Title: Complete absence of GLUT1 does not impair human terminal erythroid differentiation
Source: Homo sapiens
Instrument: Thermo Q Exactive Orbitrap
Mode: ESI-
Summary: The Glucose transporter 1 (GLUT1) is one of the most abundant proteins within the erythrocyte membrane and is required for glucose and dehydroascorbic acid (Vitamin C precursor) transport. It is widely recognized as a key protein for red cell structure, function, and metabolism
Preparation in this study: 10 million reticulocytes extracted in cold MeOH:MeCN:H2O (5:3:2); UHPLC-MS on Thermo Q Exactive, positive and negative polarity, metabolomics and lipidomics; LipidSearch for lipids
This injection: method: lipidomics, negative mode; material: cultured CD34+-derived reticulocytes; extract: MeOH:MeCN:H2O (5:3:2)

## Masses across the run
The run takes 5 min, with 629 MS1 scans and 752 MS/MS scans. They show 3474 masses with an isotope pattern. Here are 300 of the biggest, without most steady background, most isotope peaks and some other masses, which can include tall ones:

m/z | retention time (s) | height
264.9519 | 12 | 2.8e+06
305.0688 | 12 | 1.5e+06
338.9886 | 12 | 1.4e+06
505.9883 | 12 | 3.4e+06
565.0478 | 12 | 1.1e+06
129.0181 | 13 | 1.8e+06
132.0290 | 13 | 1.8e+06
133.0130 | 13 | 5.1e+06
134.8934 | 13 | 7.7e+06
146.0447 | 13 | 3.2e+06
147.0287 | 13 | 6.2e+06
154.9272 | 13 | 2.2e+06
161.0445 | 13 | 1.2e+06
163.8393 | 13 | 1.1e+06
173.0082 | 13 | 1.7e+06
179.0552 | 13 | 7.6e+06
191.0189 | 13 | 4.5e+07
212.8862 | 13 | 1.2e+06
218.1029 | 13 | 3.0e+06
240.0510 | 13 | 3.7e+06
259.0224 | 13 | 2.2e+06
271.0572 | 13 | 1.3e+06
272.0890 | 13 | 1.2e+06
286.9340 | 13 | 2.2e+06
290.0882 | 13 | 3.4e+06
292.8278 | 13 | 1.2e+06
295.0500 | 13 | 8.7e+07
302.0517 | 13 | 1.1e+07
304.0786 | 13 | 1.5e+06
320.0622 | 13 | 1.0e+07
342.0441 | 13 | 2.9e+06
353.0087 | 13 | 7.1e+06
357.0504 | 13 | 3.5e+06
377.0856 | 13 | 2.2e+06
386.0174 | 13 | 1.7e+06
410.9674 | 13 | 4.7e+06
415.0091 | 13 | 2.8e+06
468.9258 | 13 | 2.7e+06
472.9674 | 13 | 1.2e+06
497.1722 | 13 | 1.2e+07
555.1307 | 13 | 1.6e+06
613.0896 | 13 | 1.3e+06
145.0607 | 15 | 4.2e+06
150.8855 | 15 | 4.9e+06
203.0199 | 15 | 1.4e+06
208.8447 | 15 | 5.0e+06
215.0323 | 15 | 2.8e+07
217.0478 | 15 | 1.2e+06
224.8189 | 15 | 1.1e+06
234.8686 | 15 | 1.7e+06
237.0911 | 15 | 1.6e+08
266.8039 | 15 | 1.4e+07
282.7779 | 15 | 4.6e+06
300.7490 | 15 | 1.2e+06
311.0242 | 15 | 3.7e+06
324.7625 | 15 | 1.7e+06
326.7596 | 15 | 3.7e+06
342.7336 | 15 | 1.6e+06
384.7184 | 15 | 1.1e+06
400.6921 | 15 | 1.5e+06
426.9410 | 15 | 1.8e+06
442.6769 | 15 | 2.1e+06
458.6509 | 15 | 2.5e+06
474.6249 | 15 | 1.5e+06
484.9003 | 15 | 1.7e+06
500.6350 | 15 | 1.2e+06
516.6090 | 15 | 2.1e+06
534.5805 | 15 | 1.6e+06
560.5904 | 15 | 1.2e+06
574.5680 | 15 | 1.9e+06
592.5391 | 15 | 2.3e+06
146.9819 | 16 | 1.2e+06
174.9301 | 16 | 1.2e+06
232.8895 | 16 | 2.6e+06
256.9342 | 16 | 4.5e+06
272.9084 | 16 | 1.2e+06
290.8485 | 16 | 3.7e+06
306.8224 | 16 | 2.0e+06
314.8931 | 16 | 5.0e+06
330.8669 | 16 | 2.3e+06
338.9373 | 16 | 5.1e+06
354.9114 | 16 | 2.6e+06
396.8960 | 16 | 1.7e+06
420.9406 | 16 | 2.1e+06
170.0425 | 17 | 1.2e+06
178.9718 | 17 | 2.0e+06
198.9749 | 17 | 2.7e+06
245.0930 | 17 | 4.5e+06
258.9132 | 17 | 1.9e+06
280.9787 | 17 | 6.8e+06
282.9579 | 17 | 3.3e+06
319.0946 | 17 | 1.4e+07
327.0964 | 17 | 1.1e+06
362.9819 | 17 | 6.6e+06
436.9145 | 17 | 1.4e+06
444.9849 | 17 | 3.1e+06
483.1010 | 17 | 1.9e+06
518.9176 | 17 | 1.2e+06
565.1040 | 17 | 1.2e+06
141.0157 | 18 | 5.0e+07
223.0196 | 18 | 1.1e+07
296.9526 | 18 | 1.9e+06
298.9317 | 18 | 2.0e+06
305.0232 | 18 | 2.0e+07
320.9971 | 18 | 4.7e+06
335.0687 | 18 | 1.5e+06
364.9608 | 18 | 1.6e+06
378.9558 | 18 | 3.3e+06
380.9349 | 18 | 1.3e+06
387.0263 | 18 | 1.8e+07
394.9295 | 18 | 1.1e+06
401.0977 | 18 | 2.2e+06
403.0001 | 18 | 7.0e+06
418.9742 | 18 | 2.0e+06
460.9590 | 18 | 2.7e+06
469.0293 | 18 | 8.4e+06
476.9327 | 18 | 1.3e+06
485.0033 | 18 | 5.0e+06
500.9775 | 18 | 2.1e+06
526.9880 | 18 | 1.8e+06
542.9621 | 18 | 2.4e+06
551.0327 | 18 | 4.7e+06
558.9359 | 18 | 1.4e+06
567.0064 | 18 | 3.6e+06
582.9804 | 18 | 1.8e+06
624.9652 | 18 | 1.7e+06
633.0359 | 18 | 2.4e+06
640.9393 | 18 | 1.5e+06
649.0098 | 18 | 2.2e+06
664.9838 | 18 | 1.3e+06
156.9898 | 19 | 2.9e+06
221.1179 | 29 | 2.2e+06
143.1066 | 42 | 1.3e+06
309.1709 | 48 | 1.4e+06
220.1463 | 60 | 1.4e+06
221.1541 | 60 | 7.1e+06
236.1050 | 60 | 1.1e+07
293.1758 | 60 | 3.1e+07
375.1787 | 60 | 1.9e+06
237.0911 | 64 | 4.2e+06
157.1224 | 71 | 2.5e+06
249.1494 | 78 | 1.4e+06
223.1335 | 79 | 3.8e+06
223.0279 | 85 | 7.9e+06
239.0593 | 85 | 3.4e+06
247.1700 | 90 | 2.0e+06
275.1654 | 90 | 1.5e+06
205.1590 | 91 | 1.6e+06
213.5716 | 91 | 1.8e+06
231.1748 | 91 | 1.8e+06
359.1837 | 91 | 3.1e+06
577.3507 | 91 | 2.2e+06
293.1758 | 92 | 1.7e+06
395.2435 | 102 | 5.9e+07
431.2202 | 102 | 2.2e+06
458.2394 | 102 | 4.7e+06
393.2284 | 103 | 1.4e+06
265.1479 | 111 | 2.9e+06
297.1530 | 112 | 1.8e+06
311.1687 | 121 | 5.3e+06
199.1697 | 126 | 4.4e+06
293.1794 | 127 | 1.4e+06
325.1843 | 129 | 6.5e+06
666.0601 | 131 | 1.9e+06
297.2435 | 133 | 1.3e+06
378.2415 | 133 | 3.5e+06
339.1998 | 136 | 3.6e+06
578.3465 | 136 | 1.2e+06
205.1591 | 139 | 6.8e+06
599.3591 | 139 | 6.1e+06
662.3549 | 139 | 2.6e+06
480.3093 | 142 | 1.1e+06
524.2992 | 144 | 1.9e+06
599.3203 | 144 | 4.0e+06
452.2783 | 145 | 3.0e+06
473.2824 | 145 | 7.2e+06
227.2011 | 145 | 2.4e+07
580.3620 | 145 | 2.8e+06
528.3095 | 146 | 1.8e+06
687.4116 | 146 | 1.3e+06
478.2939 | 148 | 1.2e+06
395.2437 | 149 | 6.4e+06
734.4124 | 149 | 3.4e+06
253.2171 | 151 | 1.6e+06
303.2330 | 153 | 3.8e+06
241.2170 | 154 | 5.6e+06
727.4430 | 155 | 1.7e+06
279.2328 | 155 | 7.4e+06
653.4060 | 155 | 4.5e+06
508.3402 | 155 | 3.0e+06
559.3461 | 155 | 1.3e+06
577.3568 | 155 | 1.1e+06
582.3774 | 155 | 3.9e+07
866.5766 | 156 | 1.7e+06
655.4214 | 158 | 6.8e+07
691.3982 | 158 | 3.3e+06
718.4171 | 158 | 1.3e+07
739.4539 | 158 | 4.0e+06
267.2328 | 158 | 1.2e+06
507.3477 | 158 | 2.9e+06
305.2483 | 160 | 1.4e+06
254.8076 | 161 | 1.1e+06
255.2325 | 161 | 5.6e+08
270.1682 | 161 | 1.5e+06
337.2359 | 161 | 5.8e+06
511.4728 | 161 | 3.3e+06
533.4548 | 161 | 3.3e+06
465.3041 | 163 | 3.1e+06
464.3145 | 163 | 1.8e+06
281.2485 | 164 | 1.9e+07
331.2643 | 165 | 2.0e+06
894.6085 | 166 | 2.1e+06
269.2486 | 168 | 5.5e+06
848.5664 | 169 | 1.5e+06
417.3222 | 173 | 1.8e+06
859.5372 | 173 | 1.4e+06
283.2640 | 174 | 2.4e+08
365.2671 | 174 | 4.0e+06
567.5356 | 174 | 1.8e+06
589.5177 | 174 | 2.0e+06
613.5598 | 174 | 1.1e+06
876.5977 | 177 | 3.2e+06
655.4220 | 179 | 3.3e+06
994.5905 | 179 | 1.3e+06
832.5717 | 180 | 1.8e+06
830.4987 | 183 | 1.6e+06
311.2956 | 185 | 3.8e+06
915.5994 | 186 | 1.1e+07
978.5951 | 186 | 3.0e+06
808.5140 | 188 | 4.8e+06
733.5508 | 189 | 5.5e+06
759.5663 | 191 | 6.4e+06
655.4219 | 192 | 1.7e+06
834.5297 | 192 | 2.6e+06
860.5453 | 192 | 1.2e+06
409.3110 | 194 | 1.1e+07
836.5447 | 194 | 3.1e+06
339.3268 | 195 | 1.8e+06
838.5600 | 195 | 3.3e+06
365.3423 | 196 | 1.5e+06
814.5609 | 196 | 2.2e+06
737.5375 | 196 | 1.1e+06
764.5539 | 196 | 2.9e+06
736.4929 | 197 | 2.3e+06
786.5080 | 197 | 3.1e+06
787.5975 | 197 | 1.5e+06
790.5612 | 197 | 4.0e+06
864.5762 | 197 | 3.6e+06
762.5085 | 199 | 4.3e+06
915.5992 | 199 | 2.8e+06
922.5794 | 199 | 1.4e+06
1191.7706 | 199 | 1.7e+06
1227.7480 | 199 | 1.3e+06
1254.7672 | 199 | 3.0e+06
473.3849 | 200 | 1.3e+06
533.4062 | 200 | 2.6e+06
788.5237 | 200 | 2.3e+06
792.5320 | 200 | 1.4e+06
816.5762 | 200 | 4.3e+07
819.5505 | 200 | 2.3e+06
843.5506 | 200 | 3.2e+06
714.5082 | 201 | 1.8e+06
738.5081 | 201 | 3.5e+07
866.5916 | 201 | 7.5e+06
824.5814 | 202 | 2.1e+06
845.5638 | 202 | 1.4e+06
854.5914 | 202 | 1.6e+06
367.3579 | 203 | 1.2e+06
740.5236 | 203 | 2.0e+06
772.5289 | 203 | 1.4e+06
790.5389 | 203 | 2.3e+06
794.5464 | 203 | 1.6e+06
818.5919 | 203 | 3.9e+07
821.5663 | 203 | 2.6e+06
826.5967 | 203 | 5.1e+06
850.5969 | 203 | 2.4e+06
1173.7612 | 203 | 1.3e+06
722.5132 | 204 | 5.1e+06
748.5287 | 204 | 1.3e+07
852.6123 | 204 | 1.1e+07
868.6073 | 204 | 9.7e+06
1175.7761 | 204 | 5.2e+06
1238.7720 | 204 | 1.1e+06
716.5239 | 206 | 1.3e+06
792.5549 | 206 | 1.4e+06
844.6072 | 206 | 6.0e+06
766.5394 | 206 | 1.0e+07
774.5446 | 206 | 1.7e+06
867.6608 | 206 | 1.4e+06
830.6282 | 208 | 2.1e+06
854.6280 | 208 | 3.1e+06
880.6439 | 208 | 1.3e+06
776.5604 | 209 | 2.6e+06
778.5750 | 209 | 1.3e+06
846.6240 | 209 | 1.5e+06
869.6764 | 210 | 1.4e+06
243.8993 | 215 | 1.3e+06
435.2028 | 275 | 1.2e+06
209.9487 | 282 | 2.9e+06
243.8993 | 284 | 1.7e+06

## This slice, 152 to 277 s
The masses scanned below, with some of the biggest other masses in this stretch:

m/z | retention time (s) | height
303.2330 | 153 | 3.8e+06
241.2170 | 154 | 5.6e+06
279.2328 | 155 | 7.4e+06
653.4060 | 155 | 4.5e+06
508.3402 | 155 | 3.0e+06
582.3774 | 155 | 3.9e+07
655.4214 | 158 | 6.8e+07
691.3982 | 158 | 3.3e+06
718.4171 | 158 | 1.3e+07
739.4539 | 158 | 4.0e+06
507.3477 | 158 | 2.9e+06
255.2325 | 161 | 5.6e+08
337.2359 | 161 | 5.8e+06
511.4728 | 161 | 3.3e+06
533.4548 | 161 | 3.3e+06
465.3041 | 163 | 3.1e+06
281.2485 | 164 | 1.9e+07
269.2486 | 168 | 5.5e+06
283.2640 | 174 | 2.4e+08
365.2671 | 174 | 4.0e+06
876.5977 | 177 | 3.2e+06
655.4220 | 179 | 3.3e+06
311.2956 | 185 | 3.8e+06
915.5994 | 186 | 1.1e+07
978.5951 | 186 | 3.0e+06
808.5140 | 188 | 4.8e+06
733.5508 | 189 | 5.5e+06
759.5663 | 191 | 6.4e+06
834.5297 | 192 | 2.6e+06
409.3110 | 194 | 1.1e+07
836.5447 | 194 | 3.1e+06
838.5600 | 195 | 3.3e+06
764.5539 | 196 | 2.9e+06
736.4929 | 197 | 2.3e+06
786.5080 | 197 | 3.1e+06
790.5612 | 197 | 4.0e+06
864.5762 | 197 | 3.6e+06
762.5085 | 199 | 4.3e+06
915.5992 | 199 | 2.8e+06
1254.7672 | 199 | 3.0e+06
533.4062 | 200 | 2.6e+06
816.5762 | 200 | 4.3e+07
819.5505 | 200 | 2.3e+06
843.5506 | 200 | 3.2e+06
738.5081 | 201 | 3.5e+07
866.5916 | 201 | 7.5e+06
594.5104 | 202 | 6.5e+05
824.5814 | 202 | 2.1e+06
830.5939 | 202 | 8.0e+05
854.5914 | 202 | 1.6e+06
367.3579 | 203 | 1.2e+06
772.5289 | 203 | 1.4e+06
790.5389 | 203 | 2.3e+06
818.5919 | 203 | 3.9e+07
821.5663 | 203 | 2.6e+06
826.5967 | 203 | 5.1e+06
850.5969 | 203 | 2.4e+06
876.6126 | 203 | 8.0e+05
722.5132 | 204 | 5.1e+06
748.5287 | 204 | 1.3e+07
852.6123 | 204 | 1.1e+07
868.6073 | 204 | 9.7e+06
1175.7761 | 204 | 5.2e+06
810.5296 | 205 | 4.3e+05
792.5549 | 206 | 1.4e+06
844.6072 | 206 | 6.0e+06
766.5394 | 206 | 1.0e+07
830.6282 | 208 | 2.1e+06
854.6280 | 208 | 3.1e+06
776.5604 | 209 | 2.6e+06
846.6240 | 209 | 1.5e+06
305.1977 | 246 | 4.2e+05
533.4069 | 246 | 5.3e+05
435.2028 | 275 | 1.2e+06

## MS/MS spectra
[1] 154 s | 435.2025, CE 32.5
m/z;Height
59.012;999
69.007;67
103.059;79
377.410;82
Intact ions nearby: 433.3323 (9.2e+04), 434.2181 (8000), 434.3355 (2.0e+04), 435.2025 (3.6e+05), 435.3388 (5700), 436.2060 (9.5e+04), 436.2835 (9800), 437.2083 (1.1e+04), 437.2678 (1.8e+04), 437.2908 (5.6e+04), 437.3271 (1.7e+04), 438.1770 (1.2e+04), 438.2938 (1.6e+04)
Best ion formula, uncertain: C23H31O8-. Some main peaks are unassigned, so the spectrum may be mixed.

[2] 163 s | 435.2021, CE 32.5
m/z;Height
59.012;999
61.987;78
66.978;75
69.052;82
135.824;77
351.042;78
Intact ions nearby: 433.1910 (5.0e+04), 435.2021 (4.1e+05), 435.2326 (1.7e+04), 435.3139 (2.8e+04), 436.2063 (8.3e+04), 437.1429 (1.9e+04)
Best ion formula, uncertain: C23H31O8-.

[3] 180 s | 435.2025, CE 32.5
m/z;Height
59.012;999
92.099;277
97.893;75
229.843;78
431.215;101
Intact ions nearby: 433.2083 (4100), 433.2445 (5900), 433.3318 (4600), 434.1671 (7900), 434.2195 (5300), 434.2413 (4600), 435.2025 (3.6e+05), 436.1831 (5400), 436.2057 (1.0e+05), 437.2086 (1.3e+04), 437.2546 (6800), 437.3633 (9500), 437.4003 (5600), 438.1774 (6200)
Best ion formula, uncertain: C23H31O8-.

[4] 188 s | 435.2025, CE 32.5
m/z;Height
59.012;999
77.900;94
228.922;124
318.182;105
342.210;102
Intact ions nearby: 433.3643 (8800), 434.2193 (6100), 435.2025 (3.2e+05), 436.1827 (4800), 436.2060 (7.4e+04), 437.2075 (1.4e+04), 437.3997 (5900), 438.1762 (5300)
Best ion formula, uncertain: C23H31O8-.

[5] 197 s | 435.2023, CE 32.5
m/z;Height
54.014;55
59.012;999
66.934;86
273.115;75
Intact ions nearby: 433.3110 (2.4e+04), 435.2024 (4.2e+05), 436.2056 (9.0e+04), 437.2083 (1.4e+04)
Best ion formula, uncertain: C23H31O8-. This scan alone may not settle the call.

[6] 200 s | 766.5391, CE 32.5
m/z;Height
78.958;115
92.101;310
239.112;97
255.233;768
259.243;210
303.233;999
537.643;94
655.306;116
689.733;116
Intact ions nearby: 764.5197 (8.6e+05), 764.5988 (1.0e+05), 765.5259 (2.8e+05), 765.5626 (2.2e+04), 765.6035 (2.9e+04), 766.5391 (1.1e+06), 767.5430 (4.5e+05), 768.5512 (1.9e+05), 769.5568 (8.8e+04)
Likely formula C43H78NO8P ([M-H]-, ion C43H77NO8P-). Confidence 0.95. Likely class: Glycerophospholipids.
Peaks: 255.233 C16H31O2- | 259.243 C19H31- | 303.233 C20H31O2-
Candidates for C43H78NO8P [M-H]-, with the chance of each: CCCCCC=CCC=CCC=CCC=CCCCC(=O)OC(COC(=O)CCCCCCCCCCCCCCC)COP(=O)(O)OCCN(C)C (0.17) | CCC=CCC=CCC=CCC=CCCCCCCC(=O)OCC(COP(=O)(O)OCCN(C)C)OC(=O)CCCCCCCCCCCCCCC (0.06) | none of these (0.77)

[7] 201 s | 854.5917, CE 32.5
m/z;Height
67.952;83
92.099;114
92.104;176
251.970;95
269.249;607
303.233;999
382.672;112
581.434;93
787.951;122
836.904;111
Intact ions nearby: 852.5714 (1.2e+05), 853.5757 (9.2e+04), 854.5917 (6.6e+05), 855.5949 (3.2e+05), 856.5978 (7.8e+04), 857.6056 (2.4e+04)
Ion formula C47H85NO10P-; adduct and structure open. This scan alone may not settle the call.

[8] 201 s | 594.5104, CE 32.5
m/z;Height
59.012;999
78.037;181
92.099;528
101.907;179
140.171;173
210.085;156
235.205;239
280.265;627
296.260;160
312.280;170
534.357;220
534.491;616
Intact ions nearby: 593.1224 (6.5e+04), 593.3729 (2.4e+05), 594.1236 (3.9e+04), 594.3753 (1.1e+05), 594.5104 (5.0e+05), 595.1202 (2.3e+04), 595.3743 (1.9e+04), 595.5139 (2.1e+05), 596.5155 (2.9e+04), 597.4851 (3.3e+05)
Best ion formula, uncertain: C36H68NO5-. This scan alone may not settle the call. Some main peaks are unassigned, so the spectrum may be mixed.

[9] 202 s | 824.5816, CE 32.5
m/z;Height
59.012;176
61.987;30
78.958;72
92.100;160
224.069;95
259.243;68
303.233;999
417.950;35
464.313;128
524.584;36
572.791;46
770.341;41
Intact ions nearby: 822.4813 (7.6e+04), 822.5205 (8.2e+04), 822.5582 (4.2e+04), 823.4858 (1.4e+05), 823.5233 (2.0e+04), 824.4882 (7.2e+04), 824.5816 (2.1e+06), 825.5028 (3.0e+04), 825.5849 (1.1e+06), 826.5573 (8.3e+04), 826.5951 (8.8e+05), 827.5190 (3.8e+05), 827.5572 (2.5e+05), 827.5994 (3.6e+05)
Likely formula C44H80NO7P ([M+CH3COO]-, ion C46H83NO9P-). Confidence 0.93.
Peaks: 224.069 C7H15NO5P- | 259.243 C19H31- | 303.233 C20H31O2- | 464.313 C23H47NO6P-

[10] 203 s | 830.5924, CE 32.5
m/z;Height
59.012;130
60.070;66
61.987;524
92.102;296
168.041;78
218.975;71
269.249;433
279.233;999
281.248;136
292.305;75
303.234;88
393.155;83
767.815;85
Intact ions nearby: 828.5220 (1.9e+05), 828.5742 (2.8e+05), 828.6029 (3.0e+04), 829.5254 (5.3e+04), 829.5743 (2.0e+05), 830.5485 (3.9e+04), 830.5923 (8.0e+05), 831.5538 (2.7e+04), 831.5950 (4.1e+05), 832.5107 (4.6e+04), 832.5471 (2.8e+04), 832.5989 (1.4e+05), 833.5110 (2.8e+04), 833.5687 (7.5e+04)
Best ion formula, uncertain: C45H85NO10P-. This spectrum alone may not be enough to confirm it.

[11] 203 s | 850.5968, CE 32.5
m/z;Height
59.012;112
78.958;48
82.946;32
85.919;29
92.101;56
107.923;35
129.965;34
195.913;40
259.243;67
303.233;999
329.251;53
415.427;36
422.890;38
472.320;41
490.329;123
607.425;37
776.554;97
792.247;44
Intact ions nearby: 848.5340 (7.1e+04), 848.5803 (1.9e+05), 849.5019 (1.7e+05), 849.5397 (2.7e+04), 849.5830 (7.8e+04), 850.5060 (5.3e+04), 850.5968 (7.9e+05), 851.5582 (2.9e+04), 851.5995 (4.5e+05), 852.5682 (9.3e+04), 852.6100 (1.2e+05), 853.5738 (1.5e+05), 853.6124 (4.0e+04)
Ion formula C48H85NO9P-; adduct and structure open. This ion alone may not settle the call. Confidence 0.92.
Peaks: 303.233 C20H31O2- | 472.320 C25H47NO5P- | 490.329 C25H49NO6P- | 776.554 C45H79NO7P- loss of C3H6O2

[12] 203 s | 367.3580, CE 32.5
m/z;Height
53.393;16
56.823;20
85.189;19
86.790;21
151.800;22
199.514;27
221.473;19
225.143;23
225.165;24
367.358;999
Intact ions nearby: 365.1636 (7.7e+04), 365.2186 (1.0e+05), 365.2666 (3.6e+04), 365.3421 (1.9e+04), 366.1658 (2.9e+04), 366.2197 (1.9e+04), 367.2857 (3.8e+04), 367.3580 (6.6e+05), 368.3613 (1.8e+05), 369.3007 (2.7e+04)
Best ion formula, uncertain: C24H47O2-. May be an in-source fragment.

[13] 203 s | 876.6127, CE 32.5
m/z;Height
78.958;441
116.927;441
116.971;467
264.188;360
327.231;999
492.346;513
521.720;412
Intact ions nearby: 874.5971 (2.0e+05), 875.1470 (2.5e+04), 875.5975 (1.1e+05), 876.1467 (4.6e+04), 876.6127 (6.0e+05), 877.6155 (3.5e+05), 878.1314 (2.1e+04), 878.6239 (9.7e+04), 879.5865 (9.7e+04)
A weak lead: PS O-44:6, C50H88NO9P, [M-H]-. Confidence 0.56.
Peaks: 327.231 C22H31O2- | 492.346 C32H46NO3-

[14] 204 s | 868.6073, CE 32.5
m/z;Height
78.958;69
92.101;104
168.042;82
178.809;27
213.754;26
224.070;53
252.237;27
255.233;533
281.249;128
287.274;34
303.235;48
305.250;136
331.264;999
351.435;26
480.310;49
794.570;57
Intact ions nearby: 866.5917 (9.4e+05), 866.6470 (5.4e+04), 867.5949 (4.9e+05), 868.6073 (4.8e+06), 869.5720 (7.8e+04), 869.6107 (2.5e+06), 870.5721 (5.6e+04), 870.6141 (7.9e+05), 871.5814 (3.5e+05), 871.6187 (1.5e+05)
Fragments are those of a phosphatidylcholine. Mass fits PC 16:0_22:4, C46H84NO8P, as [M+CH3COO]-. Chain lengths come from the fragments; sn-positions and double-bond positions are open.
Peaks: 168.042 C4H11NO4P- | 224.070 C14H10NO2- | 255.233 C16H31O2- | 331.264 C22H35O2- | 480.310 C23H47NO7P- | 794.570 C45H81NO8P- loss of C3H6O2

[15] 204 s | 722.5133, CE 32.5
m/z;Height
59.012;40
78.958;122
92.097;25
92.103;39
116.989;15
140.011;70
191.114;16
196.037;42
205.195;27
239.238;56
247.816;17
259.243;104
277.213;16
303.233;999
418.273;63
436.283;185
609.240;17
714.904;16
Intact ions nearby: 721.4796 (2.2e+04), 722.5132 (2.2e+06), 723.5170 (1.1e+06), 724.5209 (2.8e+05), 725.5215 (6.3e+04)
Likely formula C41H74NO7P ([M-H]-, ion C41H73NO7P-). Confidence 1.00.
Peaks: 140.011 C2H7NO4P- | 196.037 C5H11NO5P- | 239.238 C16H31O- | 303.233 C20H31O2- | 418.273 C21H41NO5P- | 436.283 C21H43NO6P-

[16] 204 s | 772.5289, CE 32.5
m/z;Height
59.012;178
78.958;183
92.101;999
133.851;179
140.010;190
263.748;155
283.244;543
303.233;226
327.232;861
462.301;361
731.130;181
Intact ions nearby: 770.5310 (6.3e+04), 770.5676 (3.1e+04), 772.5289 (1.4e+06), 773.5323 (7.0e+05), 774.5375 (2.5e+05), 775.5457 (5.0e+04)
Best ion formula, uncertain: C45H75NO7P-. This ion alone may not settle the call.

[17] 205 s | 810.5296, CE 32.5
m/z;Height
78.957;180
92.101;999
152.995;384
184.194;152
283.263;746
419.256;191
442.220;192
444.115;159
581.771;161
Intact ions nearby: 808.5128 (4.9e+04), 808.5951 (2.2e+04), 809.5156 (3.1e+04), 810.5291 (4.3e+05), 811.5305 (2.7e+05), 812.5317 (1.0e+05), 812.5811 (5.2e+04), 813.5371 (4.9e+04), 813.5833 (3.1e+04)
Best ion formula, uncertain: C44H77NO10P-.

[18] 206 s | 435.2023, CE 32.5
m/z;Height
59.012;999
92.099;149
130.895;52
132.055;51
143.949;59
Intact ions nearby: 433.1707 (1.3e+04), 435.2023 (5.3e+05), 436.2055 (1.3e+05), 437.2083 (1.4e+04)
Best ion formula, uncertain: C23H31O8-.

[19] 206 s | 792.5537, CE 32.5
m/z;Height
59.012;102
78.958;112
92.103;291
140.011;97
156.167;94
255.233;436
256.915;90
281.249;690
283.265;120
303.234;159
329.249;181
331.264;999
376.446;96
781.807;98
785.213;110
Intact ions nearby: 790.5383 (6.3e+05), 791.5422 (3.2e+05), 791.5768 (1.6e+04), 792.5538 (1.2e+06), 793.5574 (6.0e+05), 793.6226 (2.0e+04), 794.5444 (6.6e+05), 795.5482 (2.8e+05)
Lipid: PE 18:1_22:4 (C45H80NO8P, [M-H]-). Chain lengths come from the fragments; sn-positions and double-bond positions are open.
Peaks: 78.958 O3P- | 140.011 C2H7NO4P- | 255.233 C16H31O2- | 329.249 C22H33O2- | 331.264 C22H35O2-

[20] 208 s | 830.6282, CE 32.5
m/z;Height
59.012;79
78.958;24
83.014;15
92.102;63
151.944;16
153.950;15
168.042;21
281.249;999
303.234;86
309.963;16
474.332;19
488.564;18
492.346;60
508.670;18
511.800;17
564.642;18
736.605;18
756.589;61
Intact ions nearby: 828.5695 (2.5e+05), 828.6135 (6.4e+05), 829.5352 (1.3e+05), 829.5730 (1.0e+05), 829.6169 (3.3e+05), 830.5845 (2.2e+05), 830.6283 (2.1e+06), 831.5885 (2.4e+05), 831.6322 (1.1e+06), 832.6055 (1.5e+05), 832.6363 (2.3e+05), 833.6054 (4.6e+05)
Likely formula C44H86NO7P ([M+CH3COO]-, ion C46H89NO9P-). Confidence 0.93.
Peaks: 281.249 C18H33O2- | 492.346 C25H51NO6P- | 756.589 C43H83NO7P- loss of C3H6O2

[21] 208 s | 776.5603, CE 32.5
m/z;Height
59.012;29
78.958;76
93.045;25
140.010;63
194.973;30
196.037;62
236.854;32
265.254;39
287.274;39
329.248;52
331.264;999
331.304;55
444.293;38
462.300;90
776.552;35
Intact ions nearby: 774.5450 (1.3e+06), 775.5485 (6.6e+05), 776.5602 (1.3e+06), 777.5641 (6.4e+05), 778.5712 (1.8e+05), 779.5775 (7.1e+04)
Likely formula C45H80NO7P ([M-H]-, ion C45H79NO7P-). Confidence 0.98.
Peaks: 196.037 C5H11NO5P- | 329.248 C22H33O2- | 331.264 C22H35O2- | 776.552 C45H79NO7P- precursor

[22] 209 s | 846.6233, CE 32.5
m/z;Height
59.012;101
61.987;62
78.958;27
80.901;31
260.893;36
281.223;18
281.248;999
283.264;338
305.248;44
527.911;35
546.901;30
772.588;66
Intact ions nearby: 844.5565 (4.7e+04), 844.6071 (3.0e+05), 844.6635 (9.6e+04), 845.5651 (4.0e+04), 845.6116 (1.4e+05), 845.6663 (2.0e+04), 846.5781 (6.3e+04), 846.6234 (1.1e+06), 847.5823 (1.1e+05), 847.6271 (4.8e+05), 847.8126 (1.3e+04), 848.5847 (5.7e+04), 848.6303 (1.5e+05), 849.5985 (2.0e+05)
Lipid: PC 18:0_18:1 (C44H86NO8P, [M+CH3COO]-). Chain lengths come from the fragments; sn-positions and double-bond positions are open.
Peaks: 281.248 C18H33O2- | 283.264 C18H35O2- | 305.248 C20H33O2-

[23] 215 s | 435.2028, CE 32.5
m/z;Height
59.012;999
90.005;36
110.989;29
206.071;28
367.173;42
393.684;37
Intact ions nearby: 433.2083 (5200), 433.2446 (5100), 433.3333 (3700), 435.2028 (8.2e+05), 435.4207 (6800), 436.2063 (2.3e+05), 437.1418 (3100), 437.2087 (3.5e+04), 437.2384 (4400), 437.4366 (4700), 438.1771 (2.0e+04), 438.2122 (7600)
Best ion formula, uncertain: C23H31O8-.

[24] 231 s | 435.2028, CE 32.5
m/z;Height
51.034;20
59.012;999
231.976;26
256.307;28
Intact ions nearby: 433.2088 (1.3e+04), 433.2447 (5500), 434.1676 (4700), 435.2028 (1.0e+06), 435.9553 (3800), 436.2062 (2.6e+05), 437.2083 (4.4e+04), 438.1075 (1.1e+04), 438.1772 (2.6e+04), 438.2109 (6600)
Best ion formula, uncertain: C23H31O8-. This scan alone may not settle the call.

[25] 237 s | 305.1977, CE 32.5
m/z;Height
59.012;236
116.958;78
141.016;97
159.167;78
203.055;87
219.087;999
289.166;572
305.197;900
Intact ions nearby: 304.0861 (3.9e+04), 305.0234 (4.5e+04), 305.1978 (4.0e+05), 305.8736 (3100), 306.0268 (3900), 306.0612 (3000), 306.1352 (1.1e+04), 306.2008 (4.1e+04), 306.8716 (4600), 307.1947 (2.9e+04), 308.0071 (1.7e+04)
Candidate ion formulas, none certain: C16H25N4O2- 0.55. Top candidate: [M-H]- of C16H26N4O2. Assuming C16H25N4O2-: assigned ions: 289.166 C15H21N4O2-, 219.087 C10H11N4O2-.

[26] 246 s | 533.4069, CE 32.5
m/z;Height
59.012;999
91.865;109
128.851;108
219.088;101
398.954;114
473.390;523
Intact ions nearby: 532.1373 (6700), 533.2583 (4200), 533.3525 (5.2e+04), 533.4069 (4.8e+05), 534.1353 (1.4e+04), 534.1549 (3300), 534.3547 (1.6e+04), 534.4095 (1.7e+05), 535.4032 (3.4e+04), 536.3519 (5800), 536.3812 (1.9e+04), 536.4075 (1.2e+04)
Best ion formula, uncertain: C30H53N4O4-. This scan alone may not settle the call. Confidence 0.81.
Peaks: 219.088 C10H11N4O2-

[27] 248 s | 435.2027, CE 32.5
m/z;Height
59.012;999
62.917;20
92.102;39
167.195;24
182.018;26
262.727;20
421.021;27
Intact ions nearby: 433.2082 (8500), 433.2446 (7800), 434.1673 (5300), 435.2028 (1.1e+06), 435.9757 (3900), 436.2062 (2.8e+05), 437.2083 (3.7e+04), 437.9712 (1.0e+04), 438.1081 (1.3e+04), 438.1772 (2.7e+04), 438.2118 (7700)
Best ion formula, uncertain: C23H31O8-. This scan alone may not settle the call.

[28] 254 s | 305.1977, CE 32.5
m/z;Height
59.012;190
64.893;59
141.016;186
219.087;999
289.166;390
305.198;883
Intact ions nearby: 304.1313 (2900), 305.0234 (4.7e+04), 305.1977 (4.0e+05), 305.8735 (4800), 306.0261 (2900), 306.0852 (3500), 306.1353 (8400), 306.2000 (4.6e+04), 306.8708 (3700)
Candidate ion formulas, none certain: C16H25N4O2- 0.60. Top candidate: [M-H]- of C16H26N4O2. Assuming C16H25N4O2-: fragment formulas: 289.166 C15H21N4O2-, 219.087 C10H11N4O2-.

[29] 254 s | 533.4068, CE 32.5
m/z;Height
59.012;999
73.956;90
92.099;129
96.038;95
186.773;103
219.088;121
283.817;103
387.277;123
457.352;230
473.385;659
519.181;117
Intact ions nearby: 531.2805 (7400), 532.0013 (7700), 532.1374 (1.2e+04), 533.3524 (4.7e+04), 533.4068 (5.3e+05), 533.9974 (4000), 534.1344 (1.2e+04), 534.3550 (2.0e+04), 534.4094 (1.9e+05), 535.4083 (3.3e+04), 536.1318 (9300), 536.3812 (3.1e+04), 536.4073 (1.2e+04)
Precursor loses C2H4O2 to 473.385. Candidate ion formulas, none certain: C30H53N4O4- 0.23.

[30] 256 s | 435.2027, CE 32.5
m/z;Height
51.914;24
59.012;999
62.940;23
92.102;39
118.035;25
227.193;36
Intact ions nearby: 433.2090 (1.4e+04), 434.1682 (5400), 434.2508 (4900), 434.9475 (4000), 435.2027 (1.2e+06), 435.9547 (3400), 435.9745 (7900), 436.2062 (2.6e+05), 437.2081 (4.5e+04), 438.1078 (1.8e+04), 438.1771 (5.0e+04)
Best ion formula, uncertain: C23H31O8-.

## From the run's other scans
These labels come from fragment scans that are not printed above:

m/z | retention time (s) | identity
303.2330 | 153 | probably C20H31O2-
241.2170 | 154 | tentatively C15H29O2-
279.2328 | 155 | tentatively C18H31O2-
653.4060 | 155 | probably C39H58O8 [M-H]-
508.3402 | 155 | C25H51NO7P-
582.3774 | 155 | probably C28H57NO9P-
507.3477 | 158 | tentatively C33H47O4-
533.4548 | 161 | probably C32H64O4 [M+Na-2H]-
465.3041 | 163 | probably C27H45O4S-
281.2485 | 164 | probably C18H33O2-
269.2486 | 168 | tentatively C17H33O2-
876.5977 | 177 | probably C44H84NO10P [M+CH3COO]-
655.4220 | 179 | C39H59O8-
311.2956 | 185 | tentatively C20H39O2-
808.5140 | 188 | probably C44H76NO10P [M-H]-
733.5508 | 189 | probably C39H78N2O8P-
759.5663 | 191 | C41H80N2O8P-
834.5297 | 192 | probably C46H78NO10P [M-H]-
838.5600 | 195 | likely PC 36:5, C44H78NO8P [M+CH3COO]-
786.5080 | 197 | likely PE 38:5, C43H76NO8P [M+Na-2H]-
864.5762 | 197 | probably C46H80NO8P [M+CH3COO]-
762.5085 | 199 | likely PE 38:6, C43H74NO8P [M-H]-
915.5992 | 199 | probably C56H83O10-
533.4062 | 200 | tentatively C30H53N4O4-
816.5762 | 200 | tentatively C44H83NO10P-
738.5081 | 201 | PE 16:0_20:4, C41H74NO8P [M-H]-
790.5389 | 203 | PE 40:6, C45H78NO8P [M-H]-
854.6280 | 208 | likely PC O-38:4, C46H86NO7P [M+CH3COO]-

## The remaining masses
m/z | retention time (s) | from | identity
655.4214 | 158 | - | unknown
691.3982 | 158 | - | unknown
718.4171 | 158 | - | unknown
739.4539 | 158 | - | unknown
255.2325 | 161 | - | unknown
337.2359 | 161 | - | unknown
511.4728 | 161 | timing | probably [M-H]- of the molecule that gives 533.4548 (C32H64O4)
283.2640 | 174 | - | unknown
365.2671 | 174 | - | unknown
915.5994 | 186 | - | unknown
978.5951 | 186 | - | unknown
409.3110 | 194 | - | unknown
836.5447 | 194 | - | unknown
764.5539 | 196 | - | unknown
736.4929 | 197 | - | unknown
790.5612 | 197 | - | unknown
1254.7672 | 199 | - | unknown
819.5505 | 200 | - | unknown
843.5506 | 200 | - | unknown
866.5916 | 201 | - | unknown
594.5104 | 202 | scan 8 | tentatively C36H68NO5- (the spectrum may be mixed)
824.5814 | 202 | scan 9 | probably C44H80NO7P [M+CH3COO]-
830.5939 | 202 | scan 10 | tentatively C45H85NO10P-
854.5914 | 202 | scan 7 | probably C47H85NO10P-
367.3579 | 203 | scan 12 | tentatively C24H47O2-
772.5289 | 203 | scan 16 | tentatively C45H75NO7P-
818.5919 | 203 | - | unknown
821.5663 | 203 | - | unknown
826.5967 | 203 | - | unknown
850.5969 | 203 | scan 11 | probably C48H85NO9P-
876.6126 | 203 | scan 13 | tentatively PS O-44:6, C50H88NO9P [M-H]-
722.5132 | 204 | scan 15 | probably C41H74NO7P [M-H]-
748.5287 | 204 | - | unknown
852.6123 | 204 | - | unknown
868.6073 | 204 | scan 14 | PC 16:0_22:4, C46H84NO8P [M+CH3COO]-
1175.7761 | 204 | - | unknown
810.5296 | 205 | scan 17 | tentatively C44H77NO10P-
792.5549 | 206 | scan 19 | PE 18:1_22:4, C45H80NO8P [M-H]-
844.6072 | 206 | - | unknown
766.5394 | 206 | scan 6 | probably C43H78NO8P [M-H]-
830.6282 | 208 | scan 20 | probably C44H86NO7P [M+CH3COO]-
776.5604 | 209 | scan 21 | probably C45H80NO7P [M-H]-
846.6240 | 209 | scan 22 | PC 18:0_18:1, C44H86NO8P [M+CH3COO]-
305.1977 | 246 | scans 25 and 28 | unknown
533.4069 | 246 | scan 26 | tentatively C30H53N4O4-
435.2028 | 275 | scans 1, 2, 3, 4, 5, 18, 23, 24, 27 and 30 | tentatively C23H31O8- (the spectrum may be mixed)

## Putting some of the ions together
- At 161 s, 2 masses probably come from one molecule, C32H64O4: 533.4548 [M+Na-2H]- and 511.4728 [M-H]-.